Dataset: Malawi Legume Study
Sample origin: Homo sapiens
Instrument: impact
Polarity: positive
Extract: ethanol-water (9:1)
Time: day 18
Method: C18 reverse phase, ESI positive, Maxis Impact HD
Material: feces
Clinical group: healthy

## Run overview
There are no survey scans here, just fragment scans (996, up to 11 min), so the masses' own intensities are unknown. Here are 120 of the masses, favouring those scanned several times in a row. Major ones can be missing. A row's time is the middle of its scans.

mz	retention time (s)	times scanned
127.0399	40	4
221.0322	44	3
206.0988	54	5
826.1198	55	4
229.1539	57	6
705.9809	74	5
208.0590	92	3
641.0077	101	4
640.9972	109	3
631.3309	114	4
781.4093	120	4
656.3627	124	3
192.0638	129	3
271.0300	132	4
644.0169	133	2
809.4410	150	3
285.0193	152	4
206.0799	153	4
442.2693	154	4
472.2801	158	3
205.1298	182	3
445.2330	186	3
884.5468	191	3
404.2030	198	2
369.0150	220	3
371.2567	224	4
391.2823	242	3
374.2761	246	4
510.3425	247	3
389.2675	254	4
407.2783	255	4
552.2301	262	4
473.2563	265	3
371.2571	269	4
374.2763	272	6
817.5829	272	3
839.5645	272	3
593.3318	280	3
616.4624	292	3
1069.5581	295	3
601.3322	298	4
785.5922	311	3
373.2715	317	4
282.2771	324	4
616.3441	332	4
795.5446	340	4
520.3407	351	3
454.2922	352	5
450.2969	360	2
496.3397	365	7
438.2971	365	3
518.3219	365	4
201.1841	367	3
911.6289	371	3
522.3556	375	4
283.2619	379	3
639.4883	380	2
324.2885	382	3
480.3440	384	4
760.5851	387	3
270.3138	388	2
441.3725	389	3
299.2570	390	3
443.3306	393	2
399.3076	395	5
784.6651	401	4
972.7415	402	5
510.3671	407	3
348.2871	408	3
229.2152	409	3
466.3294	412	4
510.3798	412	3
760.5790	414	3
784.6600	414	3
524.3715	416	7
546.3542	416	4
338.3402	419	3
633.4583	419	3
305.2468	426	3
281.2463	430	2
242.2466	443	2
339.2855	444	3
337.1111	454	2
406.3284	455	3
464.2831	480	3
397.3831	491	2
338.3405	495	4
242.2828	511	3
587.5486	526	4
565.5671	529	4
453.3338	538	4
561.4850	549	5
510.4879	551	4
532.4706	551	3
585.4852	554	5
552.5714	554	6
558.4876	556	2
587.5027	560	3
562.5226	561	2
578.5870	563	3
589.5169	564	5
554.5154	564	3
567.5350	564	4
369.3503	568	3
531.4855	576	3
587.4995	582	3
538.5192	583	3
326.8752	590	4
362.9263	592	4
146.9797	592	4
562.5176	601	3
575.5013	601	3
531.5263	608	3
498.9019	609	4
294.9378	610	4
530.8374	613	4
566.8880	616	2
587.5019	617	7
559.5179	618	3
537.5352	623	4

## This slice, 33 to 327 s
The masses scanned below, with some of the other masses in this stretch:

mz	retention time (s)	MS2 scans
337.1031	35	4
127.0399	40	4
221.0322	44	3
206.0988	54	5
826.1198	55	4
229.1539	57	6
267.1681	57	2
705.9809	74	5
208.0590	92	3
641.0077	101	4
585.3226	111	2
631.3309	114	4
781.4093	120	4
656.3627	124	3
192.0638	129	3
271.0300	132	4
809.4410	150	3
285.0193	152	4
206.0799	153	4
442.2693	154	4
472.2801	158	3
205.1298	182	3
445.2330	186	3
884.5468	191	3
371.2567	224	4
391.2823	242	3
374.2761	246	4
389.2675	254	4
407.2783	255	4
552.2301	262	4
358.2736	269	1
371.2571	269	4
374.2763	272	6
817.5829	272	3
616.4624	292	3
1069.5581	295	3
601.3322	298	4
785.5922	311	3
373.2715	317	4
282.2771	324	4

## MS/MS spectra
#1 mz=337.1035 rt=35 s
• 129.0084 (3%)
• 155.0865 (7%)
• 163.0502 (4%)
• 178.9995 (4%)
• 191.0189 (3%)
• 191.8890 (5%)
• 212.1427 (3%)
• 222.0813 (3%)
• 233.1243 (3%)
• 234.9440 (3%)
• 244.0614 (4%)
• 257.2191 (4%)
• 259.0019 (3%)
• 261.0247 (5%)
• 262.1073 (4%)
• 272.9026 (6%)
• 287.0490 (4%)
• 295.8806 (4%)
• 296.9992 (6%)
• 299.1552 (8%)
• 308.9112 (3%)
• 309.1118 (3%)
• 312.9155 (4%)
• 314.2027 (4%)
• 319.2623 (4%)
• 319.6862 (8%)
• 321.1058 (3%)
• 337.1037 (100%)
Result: Ion formula C18H18NaO5+; adduct and structure open. Another ion of the same compound would help confirm this.

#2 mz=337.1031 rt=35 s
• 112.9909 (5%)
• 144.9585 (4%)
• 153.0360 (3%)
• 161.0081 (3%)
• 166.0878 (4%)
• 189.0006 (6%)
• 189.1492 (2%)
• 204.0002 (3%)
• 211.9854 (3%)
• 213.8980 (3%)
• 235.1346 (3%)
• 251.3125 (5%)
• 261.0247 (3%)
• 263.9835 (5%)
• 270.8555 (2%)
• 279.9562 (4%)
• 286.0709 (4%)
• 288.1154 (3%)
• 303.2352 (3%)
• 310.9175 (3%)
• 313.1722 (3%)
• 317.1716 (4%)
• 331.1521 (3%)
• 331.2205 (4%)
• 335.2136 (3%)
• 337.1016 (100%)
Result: Ion formula C18H18NaO5+; adduct and structure open. Another ion of the same compound would help confirm this.

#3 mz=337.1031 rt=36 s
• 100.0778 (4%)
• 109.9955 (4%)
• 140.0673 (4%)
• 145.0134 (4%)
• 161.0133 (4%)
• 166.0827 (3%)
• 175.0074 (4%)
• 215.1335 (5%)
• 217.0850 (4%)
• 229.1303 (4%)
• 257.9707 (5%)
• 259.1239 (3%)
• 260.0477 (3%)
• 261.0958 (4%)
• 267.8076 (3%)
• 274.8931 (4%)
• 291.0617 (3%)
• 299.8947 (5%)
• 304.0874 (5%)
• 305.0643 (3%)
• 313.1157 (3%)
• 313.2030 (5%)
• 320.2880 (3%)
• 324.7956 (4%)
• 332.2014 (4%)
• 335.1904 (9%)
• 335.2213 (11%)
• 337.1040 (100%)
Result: Ion formula probably C18H18NaO5+. Another ion of the same compound would help confirm this.

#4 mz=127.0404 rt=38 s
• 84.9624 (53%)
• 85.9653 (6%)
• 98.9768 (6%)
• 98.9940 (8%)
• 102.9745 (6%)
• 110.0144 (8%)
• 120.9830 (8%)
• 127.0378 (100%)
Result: Reads as inorganic or metal-containing ion. Confidence 0.80.

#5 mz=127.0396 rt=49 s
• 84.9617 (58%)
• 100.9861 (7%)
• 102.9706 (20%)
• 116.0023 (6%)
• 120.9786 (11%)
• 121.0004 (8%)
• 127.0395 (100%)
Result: Reads as inorganic or metal-containing ion. Confidence 0.80.

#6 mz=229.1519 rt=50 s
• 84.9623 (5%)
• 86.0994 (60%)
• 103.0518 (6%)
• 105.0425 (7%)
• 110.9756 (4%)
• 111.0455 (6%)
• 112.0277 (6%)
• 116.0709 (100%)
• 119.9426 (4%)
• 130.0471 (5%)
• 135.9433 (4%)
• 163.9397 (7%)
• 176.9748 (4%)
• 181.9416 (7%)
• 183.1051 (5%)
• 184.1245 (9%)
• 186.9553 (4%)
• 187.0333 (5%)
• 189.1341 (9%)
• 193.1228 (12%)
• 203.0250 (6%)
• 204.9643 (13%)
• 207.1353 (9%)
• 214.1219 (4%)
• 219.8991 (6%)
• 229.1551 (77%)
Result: C11H21N2O3+; most likely C11H20N2O3 as [M+H]+. No structure assigned. Confidence 0.93. Class: Carboxylic acids and derivatives. A better scan would help confirm this.
Assigned peaks: 103.0518 C3H7N2O2+; 111.0455 C6H7O2+; 116.0709 C5H10NO2+; 229.1551 C11H21N2O3+ (precursor)
Possible structures for C11H20N2O3 [M+H]+ (probability): H-Ile-Pro-OH, CCC(C)C(N)C(=O)N1CCCC1C(=O)O (9%); Leucylproline, CC(C)CC(N)C(=O)N1CCCC1C(=O)O (7%); other (84%)

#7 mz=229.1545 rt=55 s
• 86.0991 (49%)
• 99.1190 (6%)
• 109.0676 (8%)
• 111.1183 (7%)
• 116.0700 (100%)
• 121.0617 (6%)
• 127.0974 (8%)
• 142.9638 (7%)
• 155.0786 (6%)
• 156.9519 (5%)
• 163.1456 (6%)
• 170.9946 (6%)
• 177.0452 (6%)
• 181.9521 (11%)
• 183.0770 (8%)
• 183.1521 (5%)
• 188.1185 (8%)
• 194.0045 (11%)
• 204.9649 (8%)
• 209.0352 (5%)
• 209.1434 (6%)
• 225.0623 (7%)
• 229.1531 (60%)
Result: C11H21N2O3+; most likely C11H20N2O3 as [M+H]+. No structure assigned. Confidence 0.92. Class: Carboxylic acids and derivatives. A better scan would help confirm this.
Assigned peaks: 111.1183 C8H15+; 116.0700 C5H10NO2+; 121.0617 C3H9N2O3+; 163.1456 C7H19N2O2+ loss of C4H2O; 229.1531 C11H21N2O3+ (precursor)
Possible structures for C11H20N2O3 [M+H]+ (probability): Leucylproline, CC(C)CC(N)C(=O)N1CCCC1C(=O)O (11%); H-Ile-Pro-OH, CCC(C)C(N)C(=O)N1CCCC1C(=O)O (10%); other (79%)

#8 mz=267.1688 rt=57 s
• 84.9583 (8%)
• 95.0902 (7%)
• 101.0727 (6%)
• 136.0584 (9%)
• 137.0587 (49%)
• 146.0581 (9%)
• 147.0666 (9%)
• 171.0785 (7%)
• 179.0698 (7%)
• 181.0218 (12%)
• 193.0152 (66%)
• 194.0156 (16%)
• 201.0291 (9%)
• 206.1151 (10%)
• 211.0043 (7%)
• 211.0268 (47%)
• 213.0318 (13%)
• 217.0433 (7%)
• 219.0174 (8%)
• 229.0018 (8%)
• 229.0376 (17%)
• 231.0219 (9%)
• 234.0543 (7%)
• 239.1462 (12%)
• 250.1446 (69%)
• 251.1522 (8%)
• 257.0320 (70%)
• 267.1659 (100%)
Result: Neutral losses: NH3 to 250.1446. Small ions: 101.0727 C4H9N2O+. Formula: undetermined. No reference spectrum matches.

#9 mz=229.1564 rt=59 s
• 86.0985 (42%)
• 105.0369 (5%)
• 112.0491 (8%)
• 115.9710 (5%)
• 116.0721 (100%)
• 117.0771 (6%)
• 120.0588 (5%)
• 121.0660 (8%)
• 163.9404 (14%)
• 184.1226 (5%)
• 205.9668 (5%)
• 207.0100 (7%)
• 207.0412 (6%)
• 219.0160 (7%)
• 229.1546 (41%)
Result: C11H21N2O3+; most likely C11H20N2O3 as [M+H]+. No structure assigned. Confidence 0.91. Class: Carboxylic acids and derivatives. A better scan would help confirm this.
Assigned peaks: 116.0721 C5H10NO2+; 121.0660 C8H9O+; 229.1546 C11H21N2O3+ (precursor)
Possible structures for C11H20N2O3 [M+H]+ (probability): H-Ile-Pro-OH, CCC(C)C(N)C(=O)N1CCCC1C(=O)O (9%); Leucylproline, CC(C)CC(N)C(=O)N1CCCC1C(=O)O (7%); other (84%)

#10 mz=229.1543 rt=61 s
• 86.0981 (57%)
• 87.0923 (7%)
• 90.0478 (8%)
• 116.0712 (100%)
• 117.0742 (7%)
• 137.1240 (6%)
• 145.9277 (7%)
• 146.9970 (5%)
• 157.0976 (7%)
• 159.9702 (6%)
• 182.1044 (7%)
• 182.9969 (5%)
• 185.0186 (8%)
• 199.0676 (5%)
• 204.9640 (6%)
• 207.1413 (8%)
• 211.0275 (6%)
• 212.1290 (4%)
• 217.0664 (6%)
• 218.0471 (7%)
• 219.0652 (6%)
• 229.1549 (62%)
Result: C11H21N2O3+; most likely C11H20N2O3 as [M+H]+. No structure assigned. Confidence 0.88. Class: Carboxylic acids and derivatives.
Assigned peaks: 86.0981 C5H12N+; 87.0923 C4H11N2+; 116.0712 C5H10NO2+; 157.0976 C7H13N2O2+ loss of C4H8O; 212.1290 C11H18NO3+ loss of NH3; 229.1549 C11H21N2O3+ (precursor)
Possible structures for C11H20N2O3 [M+H]+ (probability): H-Ile-Pro-OH, CCC(C)C(N)C(=O)N1CCCC1C(=O)O (18%); Leucylproline, CC(C)CC(N)C(=O)N1CCCC1C(=O)O (7%); other (75%)

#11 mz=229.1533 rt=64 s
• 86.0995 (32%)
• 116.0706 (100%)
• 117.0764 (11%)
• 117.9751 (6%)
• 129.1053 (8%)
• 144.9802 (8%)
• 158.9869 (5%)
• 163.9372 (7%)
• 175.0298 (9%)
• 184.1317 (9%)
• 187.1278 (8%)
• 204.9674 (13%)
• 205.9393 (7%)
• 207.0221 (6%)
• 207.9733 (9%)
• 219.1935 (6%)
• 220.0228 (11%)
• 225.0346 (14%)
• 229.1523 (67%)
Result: C11H21N2O3+; most likely C11H20N2O3 as [M+H]+. No structure assigned. Confidence 0.77. Class: Carboxylic acids and derivatives.
Assigned peaks: 116.0706 C5H10NO2+; 184.1317 C10H18NO2+ loss of CH3NO; 229.1523 C11H21N2O3+ (precursor)
Possible structures for C11H20N2O3 [M+H]+ (probability): H-Ile-Pro-OH, CCC(C)C(N)C(=O)N1CCCC1C(=O)O (31%); other (69%)

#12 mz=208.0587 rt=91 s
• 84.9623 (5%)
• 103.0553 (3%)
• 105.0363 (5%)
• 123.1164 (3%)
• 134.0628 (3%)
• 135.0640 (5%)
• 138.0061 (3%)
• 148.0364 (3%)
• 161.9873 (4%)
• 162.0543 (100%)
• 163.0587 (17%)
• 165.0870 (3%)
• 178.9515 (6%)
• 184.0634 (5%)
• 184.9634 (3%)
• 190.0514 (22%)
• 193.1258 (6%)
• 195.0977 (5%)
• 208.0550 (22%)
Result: C10H10NO4+; most likely C10H9NO4 as [M+H]+. No structure assigned. A better scan would help confirm this. Confidence 0.88.
Assigned peaks: 162.0543 C9H8NO2+ loss of CH2O2; 190.0514 C10H8NO3+ loss of H2O

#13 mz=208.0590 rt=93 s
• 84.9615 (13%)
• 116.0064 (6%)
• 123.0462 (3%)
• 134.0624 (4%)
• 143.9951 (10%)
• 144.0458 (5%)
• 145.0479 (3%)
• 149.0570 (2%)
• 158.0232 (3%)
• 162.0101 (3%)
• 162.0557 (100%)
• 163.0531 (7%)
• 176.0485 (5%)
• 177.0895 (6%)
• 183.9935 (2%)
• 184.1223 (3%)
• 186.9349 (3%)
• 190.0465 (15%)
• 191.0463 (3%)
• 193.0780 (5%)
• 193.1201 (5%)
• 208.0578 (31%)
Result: C10H10NO4+; most likely C10H9NO4 as [M+H]+. No structure assigned. A better scan would help confirm this. Confidence 0.74.
Assigned peaks: 144.0458 C9H6NO+ loss of CH2O2 + H2O; 162.0557 C9H8NO2+ loss of CH2O2

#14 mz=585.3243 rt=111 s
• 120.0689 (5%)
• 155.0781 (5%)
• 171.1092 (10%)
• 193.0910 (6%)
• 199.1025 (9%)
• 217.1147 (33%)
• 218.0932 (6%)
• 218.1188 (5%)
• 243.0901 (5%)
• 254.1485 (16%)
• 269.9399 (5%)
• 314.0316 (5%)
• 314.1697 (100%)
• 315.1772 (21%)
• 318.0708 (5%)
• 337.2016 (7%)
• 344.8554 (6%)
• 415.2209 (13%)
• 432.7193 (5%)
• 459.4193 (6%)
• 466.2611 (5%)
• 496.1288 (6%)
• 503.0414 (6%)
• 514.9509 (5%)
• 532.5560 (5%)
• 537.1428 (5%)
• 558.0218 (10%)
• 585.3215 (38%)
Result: C26H45N6O9+; most likely C26H44N6O9 as [M+H]+. No structure assigned. Confidence 0.89. Class: Polypeptides. A better scan would help confirm this.
Assigned peaks: 193.0910 C5H13N4O4+; 199.1025 C4H15N4O5+; 218.0932 C11H12N3O2+; 585.3215 C26H45N6O9+ (precursor)
Possible structures for C26H44N6O9 [M+H]+ (probability): CC(N)C(=O)NC(C(=O)NC(C(=O)N1CCCC1C(=O)N1CCCC1C(=O)NC(C(=O)O)C(C)O)C(C)O)C(C)C (in silico) (12%); other (88%)

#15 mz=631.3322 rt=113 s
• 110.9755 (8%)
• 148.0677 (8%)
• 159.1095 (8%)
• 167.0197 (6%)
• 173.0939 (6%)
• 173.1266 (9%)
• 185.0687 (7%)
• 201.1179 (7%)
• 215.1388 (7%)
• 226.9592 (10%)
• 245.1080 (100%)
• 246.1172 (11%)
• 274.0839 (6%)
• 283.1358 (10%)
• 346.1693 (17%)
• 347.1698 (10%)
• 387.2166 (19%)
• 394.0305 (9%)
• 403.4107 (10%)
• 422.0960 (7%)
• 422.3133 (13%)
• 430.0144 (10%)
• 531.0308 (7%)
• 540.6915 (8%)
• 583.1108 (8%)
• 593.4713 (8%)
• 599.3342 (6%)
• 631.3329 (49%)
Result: C27H47N6O11+; most likely C27H46N6O11 as [M+H]+. No structure assigned. A better scan would help confirm this. Confidence 0.79.
Assigned peaks: 215.1388 C10H19N2O3+; 246.1172 C8H16N5O4+; 631.3329 C27H47N6O11+ (precursor)

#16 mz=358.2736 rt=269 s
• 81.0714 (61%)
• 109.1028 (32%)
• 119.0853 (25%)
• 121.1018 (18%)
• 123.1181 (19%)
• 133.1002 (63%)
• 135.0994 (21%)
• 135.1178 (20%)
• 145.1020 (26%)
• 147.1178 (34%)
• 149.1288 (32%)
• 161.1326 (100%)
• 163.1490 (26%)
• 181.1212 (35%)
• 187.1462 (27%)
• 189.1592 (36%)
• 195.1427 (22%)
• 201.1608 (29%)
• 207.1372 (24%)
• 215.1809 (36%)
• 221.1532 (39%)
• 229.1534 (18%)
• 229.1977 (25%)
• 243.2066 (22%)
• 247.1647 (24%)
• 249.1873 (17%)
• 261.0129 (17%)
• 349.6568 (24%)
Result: Ion formula probably C23H36NO2+. Confidence 0.87.
Assigned peaks: 81.0714 C6H9+; 109.1028 C8H13+; 119.0853 C9H11+; 121.1018 C9H13+; 123.1181 C9H15+; 133.1002 C10H13+; 135.1178 C10H15+; 145.1020 C11H13+; 147.1178 C11H15+; 161.1326 C12H17+; 163.1490 C12H19+; 181.1212 C11H17O2+; 187.1462 C14H19+; 207.1372 C13H19O2+; 215.1809 C16H23+; 221.1532 C14H21O2+; 249.1873 C16H25O2+

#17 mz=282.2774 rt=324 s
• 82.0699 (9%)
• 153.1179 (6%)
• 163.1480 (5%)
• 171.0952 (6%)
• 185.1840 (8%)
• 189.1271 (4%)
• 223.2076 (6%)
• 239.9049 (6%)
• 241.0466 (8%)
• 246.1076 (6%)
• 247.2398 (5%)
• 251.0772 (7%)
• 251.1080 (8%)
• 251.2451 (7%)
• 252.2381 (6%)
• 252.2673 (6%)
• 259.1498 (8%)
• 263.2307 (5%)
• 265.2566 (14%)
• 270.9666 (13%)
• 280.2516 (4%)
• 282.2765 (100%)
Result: Ion formula C18H36NO+; adduct and structure open. A better scan would help confirm this.

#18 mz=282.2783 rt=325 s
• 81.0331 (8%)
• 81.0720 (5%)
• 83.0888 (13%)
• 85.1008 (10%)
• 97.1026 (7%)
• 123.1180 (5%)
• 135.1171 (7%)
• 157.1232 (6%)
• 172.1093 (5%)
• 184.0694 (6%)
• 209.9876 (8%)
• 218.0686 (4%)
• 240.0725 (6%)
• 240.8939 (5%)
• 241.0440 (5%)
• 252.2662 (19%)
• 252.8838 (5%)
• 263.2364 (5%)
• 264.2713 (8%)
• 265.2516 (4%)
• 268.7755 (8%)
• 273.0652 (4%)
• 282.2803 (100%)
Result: Neutral losses: NH3 to 265.2516. Small ions: 123.1180 C9H15+, 97.1026 C7H13+, 85.1008 C6H13+. Formula: undetermined. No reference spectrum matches.

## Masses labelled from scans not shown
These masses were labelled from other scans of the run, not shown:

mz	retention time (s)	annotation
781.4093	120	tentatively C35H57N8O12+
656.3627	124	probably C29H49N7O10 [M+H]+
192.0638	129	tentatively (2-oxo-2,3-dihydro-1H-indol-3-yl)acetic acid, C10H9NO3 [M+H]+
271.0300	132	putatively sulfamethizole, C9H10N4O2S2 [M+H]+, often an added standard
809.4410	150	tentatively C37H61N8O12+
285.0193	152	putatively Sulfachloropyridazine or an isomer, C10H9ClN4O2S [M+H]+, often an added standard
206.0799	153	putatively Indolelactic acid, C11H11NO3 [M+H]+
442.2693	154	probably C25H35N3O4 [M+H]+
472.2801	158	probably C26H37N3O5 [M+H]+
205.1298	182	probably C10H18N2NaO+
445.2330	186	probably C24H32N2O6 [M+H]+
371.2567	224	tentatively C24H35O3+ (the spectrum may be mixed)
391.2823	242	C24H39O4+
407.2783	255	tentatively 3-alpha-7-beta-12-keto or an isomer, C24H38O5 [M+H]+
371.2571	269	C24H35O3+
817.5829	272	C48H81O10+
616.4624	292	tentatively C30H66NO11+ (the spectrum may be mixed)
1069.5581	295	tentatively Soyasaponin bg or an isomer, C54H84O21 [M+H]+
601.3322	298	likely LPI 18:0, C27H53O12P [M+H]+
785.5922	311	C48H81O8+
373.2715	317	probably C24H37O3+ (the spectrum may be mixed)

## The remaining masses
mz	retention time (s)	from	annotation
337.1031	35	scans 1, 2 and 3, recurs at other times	probably C18H18NaO5+ (perhaps background, or a peak's tail)
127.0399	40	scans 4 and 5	probably an inorganic or metal-containing ion
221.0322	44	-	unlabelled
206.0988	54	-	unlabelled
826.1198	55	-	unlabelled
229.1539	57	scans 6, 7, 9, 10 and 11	probably C11H20N2O3 [M+H]+
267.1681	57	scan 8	unlabelled
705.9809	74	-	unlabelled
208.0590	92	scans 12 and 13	probably C10H9NO4 [M+H]+
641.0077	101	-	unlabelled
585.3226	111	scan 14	probably C26H44N6O9 [M+H]+
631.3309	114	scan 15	probably C27H46N6O11 [M+H]+
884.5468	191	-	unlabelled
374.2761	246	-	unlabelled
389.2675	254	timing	probably [M+H-H2O]+ of the molecule that gives 407.2783 (tentatively 3-alpha-7-beta-12-keto or an isomer)
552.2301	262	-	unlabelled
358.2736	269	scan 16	tentatively C23H36NO2+
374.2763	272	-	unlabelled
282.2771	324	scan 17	probably C18H36NO+

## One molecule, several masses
- At 255 s, 2 masses probably come from one molecule, tentatively 3-alpha-7-beta-12-keto or an isomer (C24H38O5): 407.2783 [M+H]+ and 389.2675 [M+H-H2O]+.